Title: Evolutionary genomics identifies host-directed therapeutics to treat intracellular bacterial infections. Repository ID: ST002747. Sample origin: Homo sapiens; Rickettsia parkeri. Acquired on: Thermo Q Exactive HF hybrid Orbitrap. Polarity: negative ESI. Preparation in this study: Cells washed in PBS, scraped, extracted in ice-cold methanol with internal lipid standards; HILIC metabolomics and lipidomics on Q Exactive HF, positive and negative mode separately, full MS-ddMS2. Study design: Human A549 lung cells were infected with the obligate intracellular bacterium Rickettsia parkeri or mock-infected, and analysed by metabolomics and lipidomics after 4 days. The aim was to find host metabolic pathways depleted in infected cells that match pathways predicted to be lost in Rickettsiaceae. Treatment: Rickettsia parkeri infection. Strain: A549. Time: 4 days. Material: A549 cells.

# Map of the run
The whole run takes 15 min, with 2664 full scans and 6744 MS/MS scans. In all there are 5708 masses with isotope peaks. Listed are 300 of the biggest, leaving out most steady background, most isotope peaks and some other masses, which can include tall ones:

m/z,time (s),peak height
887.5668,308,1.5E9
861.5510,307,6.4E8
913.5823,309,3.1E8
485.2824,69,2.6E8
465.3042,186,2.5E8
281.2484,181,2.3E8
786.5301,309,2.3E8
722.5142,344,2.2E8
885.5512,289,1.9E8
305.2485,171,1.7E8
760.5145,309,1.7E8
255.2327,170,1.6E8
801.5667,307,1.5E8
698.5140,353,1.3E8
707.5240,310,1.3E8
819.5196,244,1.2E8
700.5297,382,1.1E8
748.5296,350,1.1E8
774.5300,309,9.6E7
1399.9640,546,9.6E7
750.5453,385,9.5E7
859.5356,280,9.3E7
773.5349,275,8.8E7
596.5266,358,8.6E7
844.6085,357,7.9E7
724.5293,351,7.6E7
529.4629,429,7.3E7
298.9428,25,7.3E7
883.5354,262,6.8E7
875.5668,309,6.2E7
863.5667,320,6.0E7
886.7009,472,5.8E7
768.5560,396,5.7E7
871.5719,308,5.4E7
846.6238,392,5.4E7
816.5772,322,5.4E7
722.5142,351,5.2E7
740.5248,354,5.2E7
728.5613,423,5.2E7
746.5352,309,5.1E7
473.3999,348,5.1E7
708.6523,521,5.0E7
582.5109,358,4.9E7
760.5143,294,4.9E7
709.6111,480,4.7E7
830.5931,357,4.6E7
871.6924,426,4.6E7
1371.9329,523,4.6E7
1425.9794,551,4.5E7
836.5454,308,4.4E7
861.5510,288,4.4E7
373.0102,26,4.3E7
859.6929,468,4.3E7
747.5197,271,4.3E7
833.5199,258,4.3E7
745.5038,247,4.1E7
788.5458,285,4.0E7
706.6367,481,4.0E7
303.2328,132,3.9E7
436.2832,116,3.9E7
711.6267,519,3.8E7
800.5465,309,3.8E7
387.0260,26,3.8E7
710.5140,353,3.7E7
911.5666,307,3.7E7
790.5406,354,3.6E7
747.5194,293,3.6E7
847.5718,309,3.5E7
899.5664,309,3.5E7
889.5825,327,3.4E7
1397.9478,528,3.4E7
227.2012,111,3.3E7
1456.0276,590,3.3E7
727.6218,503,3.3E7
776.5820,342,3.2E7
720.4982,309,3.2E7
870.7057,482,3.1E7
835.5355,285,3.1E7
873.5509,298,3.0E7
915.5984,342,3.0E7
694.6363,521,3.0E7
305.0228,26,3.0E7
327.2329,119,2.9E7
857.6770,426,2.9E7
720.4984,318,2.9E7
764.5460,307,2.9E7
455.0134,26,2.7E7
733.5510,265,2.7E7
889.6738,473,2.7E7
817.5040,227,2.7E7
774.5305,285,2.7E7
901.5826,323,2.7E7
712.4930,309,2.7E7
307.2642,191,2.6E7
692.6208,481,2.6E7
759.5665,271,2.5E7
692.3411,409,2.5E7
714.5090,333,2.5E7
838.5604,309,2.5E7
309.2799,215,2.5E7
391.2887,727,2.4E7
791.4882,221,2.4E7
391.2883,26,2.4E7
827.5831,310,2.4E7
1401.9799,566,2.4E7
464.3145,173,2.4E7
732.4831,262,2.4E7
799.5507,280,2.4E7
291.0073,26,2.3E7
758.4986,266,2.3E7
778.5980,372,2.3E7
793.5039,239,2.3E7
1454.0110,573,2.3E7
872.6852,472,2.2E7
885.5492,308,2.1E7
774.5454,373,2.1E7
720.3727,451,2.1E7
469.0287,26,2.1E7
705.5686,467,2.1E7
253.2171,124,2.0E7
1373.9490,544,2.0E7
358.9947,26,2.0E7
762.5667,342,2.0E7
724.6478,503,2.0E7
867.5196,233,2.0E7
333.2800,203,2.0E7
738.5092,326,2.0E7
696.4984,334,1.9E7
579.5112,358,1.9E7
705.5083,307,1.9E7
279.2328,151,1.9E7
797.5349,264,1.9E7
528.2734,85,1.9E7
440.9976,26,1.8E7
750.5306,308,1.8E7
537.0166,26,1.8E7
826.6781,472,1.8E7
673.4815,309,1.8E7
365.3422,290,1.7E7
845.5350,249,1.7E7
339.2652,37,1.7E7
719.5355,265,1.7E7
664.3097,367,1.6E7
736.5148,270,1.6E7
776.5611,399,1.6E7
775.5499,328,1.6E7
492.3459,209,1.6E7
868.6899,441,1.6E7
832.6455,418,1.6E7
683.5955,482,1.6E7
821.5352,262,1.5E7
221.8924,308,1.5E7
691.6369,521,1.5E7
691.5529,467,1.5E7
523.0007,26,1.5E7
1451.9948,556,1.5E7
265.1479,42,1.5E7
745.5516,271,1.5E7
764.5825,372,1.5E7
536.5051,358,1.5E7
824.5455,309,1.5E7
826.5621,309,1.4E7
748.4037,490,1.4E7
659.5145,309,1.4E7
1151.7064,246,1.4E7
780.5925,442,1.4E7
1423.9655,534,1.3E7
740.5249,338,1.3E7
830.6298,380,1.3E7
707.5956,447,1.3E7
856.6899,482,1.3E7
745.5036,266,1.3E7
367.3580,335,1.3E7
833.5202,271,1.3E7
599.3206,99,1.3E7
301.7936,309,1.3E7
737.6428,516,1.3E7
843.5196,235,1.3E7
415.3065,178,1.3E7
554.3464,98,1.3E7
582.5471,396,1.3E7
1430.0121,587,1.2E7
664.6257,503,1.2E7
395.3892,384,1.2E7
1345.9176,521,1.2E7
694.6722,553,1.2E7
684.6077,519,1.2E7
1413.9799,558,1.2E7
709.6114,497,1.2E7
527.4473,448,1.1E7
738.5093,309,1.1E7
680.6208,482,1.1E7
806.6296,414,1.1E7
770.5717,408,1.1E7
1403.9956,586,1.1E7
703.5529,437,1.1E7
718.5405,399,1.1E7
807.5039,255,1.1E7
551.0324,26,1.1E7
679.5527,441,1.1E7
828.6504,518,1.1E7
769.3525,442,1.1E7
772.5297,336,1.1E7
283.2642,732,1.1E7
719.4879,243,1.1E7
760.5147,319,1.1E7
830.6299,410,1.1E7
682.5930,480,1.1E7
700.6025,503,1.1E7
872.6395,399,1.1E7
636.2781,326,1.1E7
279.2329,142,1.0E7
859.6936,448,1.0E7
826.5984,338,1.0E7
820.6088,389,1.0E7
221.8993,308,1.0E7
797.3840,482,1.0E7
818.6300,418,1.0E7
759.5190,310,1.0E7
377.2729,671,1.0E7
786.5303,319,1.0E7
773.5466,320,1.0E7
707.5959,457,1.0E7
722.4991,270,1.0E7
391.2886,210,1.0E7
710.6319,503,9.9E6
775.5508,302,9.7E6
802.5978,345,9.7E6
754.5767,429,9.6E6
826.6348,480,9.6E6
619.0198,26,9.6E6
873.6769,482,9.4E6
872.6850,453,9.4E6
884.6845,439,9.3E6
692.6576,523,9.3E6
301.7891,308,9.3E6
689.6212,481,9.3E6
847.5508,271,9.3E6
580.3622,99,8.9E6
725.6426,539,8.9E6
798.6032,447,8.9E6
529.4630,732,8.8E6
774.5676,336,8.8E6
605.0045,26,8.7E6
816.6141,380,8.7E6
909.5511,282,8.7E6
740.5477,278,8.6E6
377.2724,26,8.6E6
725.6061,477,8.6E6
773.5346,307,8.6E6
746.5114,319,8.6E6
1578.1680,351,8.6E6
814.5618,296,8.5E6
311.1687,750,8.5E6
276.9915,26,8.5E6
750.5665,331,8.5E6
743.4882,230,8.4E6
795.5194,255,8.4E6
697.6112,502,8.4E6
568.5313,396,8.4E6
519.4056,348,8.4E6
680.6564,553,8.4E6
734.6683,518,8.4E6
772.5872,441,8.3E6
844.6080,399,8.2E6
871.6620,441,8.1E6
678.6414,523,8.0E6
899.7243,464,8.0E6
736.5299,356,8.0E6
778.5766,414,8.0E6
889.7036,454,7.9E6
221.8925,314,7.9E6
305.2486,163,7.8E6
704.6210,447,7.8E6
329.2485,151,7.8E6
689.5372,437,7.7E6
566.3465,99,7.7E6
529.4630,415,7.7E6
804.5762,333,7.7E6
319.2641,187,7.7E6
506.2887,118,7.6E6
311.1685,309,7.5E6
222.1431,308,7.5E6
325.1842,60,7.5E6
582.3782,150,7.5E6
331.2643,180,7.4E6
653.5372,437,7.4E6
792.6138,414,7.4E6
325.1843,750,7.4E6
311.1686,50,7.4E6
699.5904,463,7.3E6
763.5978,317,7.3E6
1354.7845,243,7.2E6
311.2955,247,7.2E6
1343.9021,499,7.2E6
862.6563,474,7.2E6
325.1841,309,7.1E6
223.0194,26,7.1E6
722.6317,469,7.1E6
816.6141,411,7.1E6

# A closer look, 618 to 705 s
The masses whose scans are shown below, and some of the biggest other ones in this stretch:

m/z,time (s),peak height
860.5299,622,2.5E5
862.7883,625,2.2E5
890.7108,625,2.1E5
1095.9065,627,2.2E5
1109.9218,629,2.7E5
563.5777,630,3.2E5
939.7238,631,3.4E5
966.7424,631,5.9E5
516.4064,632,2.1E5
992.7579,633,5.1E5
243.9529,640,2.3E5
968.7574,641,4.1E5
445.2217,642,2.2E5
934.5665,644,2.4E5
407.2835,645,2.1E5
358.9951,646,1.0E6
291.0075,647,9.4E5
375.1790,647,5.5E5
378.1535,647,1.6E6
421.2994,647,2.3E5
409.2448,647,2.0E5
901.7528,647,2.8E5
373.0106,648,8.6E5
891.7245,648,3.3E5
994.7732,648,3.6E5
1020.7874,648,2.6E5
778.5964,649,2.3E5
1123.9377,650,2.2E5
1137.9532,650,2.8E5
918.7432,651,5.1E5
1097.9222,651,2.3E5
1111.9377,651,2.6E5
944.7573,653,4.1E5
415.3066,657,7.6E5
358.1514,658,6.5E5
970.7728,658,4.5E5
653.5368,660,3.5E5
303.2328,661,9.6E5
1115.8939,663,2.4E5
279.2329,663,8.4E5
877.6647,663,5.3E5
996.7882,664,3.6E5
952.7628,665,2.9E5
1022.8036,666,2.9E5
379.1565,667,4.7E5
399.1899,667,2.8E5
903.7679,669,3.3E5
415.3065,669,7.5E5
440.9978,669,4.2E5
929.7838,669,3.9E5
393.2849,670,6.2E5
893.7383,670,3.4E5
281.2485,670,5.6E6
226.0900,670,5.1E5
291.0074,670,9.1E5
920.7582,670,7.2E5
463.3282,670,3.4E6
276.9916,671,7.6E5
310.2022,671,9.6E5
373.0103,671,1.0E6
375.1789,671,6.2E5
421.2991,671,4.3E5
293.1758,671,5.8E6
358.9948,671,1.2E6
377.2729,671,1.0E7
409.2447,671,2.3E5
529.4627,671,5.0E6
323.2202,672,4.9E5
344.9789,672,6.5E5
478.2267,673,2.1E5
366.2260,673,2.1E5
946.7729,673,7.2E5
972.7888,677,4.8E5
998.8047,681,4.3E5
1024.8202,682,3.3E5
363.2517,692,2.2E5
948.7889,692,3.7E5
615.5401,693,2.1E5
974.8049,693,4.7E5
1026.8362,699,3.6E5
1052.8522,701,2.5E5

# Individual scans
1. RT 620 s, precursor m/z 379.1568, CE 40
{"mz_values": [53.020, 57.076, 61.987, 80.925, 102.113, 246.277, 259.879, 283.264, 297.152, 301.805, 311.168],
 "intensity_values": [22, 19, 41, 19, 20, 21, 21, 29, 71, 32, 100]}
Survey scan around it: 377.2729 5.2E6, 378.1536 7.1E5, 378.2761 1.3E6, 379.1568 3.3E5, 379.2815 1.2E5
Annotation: Ion formula probably C18H28NaO5S-. Another ion of the same compound would help confirm this. Much of the strong signal is not assigned to this ion.

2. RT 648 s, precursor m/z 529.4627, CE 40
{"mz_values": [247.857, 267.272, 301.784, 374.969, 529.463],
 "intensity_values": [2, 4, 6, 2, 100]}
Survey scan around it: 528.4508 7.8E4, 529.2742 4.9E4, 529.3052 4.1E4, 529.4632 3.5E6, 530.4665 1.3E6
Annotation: Ion formula probably C35H61O3-. This scan alone may not settle the call.

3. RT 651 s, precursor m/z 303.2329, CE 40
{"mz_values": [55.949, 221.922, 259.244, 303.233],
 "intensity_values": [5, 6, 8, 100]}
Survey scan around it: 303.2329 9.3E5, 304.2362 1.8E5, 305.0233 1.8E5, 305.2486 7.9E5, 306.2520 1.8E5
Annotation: Composition C20H31O2-; not identified further. This scan alone may not settle the call.

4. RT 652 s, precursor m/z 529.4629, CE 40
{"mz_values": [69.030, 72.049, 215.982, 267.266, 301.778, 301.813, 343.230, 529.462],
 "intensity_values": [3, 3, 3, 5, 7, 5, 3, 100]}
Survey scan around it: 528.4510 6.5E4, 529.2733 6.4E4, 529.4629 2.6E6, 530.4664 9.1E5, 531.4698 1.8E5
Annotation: Ion formula probably C35H61O3-. This scan alone may not settle the call.

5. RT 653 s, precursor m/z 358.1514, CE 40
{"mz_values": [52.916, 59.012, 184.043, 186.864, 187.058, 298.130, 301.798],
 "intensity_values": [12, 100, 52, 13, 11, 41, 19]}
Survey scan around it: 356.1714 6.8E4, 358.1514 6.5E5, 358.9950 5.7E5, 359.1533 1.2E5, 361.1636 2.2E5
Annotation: Ion formula probably C16H24NO8-.

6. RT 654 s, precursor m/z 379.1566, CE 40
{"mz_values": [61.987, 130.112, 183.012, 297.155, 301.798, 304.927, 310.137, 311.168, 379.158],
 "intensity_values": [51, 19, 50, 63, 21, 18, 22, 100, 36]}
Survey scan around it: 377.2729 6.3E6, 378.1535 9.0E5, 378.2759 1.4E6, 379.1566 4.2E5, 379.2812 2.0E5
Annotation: Composition C18H28NaO5S-; not identified further. Another ion of the same compound would help confirm this.

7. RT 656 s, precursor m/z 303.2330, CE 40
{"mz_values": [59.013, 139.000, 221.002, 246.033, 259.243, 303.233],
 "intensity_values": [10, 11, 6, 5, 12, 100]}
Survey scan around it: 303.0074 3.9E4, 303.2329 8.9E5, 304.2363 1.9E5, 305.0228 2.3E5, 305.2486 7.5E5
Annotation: Likely formula C20H32O2 ([M-H]-, ion C20H31O2-).

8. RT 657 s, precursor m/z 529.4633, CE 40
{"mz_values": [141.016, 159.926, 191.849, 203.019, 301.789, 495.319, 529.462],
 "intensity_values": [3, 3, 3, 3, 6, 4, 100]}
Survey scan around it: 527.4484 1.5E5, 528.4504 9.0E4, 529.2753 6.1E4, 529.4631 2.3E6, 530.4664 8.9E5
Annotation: Ion formula probably C35H61O3-. This scan alone may not settle the call.

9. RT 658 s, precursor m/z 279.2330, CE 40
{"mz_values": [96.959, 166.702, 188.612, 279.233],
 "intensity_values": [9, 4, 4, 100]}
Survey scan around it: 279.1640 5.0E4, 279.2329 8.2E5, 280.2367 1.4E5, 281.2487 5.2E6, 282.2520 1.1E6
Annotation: Ion formula probably C18H31O2-. This scan alone may not settle the call.

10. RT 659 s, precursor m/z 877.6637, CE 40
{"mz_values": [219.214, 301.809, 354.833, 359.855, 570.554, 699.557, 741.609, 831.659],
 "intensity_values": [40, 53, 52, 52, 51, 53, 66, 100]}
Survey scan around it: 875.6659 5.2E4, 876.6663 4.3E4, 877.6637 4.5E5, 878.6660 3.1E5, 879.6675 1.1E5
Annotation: Ion formula probably C48H93O13-.

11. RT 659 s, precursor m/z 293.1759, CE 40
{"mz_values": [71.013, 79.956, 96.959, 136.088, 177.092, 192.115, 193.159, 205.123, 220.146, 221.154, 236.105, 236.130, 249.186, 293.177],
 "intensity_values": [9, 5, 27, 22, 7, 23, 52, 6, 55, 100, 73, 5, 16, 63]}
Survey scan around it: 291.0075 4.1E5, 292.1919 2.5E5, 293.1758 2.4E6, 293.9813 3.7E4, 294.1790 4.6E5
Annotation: Formula only (level 4): ion C17H25O4-; adduct uncertain.
Fragment ions:
293.177 = C17H25O4- (precursor)
249.186 = C16H25O2- loss of CO2
236.105 = C13H16O4-•
221.154 = C14H21O2- loss of C3H4O2
220.146 = C14H20O2-•
205.123 = C13H17O2- loss of C4H8O2
193.159 = C13H21O- loss of C4H4O3
192.115 = C12H16O2-•
177.092 = C11H13O2- loss of C6H12O2

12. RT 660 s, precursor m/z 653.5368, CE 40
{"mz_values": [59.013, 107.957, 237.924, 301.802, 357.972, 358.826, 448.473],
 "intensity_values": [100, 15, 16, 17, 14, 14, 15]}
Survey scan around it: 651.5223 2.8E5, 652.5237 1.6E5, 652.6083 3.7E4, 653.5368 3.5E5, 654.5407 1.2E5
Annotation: Ion formula probably C39H73O7-.

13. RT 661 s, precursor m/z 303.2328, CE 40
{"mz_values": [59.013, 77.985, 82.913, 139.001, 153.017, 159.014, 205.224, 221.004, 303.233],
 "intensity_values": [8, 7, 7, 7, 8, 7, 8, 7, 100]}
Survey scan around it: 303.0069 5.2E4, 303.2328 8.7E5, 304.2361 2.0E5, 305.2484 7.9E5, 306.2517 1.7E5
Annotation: Composition C20H31O2-; not identified further. This scan alone may not settle the call.

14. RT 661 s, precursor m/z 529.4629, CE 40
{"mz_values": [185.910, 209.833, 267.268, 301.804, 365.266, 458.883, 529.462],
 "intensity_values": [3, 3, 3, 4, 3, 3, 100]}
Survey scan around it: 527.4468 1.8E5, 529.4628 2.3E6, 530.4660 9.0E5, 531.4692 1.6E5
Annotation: Ion formula probably C35H61O3-. This scan alone may not settle the call.

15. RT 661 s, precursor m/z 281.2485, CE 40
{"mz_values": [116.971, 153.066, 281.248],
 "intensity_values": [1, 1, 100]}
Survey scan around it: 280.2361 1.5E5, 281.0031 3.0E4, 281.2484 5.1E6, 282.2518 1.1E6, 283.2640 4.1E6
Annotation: Ion formula probably C18H33O2-. This scan alone may not settle the call.

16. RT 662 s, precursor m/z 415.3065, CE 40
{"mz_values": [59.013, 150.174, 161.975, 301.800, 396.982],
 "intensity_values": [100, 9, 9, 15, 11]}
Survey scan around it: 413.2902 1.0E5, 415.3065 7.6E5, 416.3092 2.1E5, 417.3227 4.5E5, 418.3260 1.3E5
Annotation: Ion formula probably C23H43O6-. This scan alone may not settle the call.

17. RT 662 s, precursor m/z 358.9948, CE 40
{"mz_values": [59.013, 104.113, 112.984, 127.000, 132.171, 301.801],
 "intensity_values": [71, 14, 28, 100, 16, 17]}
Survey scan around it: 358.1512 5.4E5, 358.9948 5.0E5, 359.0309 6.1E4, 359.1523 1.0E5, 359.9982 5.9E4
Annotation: Reads as salt cluster ion (C8H9O8F3Na3-). Confidence 0.96.

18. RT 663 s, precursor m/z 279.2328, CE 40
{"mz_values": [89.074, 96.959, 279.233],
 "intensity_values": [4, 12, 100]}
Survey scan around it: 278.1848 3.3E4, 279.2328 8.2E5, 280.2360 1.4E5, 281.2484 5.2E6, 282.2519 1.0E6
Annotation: Ion formula probably C18H31O2-. This scan alone may not settle the call.

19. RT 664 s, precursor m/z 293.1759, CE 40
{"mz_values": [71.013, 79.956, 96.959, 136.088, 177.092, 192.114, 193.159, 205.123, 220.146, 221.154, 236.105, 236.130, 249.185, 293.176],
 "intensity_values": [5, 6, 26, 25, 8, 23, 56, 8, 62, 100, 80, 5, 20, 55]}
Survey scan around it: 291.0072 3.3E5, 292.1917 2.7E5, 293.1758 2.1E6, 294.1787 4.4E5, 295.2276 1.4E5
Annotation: Losses from the precursor: CO2 to 249.185. Tentative formulas, best first: C17H25O4- 0.88. If C17H25O4-: assigned product ions: 249.185 C16H25O2-, 221.154 C14H21O2-, 205.123 C13H17O2-, 193.159 C13H21O-, 177.092 C11H13O2-. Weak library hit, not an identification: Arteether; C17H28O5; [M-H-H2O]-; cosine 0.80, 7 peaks.

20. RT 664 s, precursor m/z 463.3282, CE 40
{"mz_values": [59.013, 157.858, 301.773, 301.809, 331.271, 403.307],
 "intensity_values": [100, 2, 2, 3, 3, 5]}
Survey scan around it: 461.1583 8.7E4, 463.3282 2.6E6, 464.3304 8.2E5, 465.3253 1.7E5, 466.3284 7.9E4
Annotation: Ion formula probably C24H47O8-. This scan alone may not settle the call.

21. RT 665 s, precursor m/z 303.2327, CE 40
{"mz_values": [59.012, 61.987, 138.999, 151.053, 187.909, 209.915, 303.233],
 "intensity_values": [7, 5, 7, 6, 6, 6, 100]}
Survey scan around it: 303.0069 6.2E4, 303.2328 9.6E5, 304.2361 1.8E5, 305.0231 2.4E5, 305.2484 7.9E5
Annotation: Composition C20H31O2-; not identified further. This scan alone may not settle the call.

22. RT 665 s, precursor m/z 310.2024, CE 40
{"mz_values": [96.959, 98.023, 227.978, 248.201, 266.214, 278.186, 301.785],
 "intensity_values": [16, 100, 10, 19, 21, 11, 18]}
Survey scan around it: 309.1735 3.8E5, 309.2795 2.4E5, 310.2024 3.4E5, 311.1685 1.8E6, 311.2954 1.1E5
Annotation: Ion formula probably C17H28NO4-. This scan alone may not settle the call.

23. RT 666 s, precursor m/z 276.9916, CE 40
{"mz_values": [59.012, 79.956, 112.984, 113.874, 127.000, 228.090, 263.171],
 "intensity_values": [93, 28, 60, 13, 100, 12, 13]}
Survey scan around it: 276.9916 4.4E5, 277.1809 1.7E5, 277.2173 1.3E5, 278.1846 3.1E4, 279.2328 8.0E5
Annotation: Reads as magnesium adduct ion (MgC15H6O2Cl-). Confidence 0.59.

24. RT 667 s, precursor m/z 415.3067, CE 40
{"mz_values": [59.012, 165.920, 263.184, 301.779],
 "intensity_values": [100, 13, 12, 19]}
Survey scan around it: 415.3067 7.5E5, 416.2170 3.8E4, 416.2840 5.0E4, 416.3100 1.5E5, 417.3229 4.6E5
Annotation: Ion formula probably C23H43O6-.

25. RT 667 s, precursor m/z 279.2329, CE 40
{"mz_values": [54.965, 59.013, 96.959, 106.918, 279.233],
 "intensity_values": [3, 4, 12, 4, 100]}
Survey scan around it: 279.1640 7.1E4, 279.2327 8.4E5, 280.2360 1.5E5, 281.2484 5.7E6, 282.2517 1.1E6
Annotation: Composition C18H31O2-; not identified further. This scan alone may not settle the call.

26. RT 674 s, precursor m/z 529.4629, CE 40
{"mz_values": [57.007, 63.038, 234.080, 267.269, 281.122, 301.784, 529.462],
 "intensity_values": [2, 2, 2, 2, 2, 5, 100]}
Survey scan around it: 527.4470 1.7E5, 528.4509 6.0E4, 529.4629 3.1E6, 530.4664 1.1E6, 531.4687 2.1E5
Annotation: Ion formula probably C35H61O3-. This scan alone may not settle the call.

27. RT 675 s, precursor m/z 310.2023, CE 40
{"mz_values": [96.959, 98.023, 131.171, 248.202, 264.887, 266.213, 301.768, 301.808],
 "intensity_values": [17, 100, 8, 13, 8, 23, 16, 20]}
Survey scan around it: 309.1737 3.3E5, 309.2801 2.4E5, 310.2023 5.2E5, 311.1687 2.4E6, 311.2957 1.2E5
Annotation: Ion formula probably C17H28NO4-. This scan alone may not settle the call.

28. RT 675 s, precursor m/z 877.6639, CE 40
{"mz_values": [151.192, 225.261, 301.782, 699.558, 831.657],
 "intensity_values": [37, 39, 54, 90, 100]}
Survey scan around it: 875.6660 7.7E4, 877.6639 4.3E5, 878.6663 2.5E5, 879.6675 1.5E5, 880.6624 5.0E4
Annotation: Ion formula probably C48H93O13-.

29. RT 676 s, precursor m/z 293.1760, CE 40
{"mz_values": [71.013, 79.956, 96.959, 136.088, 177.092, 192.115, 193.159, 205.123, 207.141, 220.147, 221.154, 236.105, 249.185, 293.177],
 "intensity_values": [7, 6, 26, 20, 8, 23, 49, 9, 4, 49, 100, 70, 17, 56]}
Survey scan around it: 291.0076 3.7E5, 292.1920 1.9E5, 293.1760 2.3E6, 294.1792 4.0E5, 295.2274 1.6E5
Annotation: Formula only (level 4): ion C17H25O4-; adduct uncertain.
Fragment ions:
293.177 = C17H25O4- (precursor)
249.185 = C16H25O2- loss of CO2
236.105 = C13H16O4-•
221.154 = C14H21O2- loss of C3H4O2
220.147 = C14H20O2-•
205.123 = C13H17O2- loss of C4H8O2
193.159 = C13H21O- loss of C4H4O3
192.115 = C12H16O2-•
177.092 = C11H13O2- loss of C6H12O2
136.088 = C9H12O-•
71.013 = C3H3O2-

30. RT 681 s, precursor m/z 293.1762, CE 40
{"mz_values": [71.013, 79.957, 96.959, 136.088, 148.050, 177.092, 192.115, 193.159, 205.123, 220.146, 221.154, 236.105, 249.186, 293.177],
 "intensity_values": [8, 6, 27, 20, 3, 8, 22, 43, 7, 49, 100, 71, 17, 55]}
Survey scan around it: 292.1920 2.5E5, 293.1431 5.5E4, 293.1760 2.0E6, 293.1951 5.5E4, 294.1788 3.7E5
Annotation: Level 4: C17H25O4-.
Fragment ions:
293.177 = C17H25O4- (precursor)
249.186 = C16H25O2- loss of CO2
236.105 = C13H16O4-•
221.154 = C14H21O2- loss of C3H4O2
220.146 = C14H20O2-•
205.123 = C13H17O2- loss of C4H8O2
193.159 = C13H21O- loss of C4H4O3
192.115 = C12H16O2-•
177.092 = C11H13O2- loss of C6H12O2
136.088 = C9H12O-•
71.013 = C3H3O2-

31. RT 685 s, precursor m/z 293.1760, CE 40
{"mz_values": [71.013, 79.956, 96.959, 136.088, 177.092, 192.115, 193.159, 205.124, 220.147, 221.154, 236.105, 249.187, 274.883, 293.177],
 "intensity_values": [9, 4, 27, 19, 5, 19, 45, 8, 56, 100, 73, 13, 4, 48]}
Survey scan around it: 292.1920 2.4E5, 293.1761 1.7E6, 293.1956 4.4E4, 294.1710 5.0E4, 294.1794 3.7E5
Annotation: Formula only (level 4): ion C17H25O4-; adduct uncertain.
Fragment ions:
293.177 = C17H25O4- (precursor)
236.105 = C13H16O4-•
221.154 = C14H21O2- loss of C3H4O2
220.147 = C14H20O2-•
205.124 = C13H17O2- loss of C4H8O2
193.159 = C13H21O- loss of C4H4O3
192.115 = C12H16O2-•
177.092 = C11H13O2- loss of C6H12O2
71.013 = C3H3O2-

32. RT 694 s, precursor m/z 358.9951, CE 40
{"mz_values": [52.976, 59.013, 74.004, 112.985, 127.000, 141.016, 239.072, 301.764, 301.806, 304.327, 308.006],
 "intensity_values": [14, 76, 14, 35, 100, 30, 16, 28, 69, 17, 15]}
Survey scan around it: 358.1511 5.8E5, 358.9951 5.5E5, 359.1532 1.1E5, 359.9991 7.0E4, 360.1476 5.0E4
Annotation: Reads as salt cluster ion (C8H9O8F3Na3-). This scan alone may not settle the call. Confidence 0.94.

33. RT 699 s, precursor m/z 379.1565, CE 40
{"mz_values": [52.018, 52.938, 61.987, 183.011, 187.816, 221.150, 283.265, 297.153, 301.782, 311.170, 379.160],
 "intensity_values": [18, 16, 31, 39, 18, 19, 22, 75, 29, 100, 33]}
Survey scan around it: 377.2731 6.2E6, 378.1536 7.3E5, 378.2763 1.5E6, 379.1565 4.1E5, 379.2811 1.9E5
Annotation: Ion formula probably C18H28NaO5S-. Another ion of the same compound would help confirm this.

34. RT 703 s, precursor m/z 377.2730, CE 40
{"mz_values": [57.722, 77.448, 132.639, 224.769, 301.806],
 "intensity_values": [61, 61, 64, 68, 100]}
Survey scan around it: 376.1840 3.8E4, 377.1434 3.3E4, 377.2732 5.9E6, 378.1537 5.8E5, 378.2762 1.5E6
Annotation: Ion formula probably C20H41O4S-. Another ion of the same compound would help confirm this. Much of the strong signal is not assigned to this ion.

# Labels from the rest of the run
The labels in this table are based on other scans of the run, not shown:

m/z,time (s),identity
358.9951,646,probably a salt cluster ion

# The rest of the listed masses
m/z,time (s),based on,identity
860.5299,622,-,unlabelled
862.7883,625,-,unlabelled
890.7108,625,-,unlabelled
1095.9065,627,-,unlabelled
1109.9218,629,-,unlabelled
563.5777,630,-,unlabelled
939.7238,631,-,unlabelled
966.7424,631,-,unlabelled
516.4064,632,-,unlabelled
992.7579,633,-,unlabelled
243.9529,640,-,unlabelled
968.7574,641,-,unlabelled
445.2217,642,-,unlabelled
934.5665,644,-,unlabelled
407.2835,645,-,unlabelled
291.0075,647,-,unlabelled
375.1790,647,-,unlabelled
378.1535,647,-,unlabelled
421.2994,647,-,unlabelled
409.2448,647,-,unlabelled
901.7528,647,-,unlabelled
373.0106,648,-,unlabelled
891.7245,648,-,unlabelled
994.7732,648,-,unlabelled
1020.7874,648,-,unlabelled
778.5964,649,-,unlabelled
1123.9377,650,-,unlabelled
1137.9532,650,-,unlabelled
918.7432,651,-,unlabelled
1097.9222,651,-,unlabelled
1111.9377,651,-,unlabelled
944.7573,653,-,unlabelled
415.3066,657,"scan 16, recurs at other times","tentatively C23H43O6- (perhaps background, or a peak's tail)"
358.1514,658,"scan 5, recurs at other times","tentatively C16H24NO8- (perhaps background, or a peak's tail)"
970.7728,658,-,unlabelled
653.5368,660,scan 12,tentatively C39H73O7-
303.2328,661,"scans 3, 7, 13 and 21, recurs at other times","probably C20H32O2 [M-H]- (perhaps background, or a peak's tail)"
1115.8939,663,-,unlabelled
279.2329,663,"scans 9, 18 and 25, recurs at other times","tentatively C18H31O2- (perhaps background, or a peak's tail)"
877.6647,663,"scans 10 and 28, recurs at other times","tentatively C48H93O13- (perhaps background, or a peak's tail)"
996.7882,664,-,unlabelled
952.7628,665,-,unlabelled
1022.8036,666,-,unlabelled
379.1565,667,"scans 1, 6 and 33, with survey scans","probably an isotope peak of 378.1534, and not the ion that its scan alone suggests"
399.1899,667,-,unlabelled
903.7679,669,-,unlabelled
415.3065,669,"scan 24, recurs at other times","tentatively C23H43O6- (perhaps background, or a peak's tail)"
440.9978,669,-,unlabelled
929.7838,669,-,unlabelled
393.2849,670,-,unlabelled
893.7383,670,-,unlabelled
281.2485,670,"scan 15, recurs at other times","tentatively C18H33O2- (perhaps background, or a peak's tail)"
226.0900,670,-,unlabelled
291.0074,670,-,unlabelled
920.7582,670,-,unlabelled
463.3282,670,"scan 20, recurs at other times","tentatively C24H47O8- (perhaps background, or a peak's tail)"
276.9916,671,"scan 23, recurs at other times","probably a magnesium adduct ion (perhaps background, or a peak's tail)"
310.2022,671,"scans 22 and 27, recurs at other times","tentatively C17H28NO4- (perhaps background, or a peak's tail)"
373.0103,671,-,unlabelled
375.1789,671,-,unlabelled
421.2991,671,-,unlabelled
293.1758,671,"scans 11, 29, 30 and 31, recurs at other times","C17H25O4- (perhaps background, or a peak's tail)"
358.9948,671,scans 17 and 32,probably a salt cluster ion
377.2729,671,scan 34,tentatively C20H41O4S- (the spectrum may be mixed)
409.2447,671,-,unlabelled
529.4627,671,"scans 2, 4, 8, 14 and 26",tentatively C35H61O3-
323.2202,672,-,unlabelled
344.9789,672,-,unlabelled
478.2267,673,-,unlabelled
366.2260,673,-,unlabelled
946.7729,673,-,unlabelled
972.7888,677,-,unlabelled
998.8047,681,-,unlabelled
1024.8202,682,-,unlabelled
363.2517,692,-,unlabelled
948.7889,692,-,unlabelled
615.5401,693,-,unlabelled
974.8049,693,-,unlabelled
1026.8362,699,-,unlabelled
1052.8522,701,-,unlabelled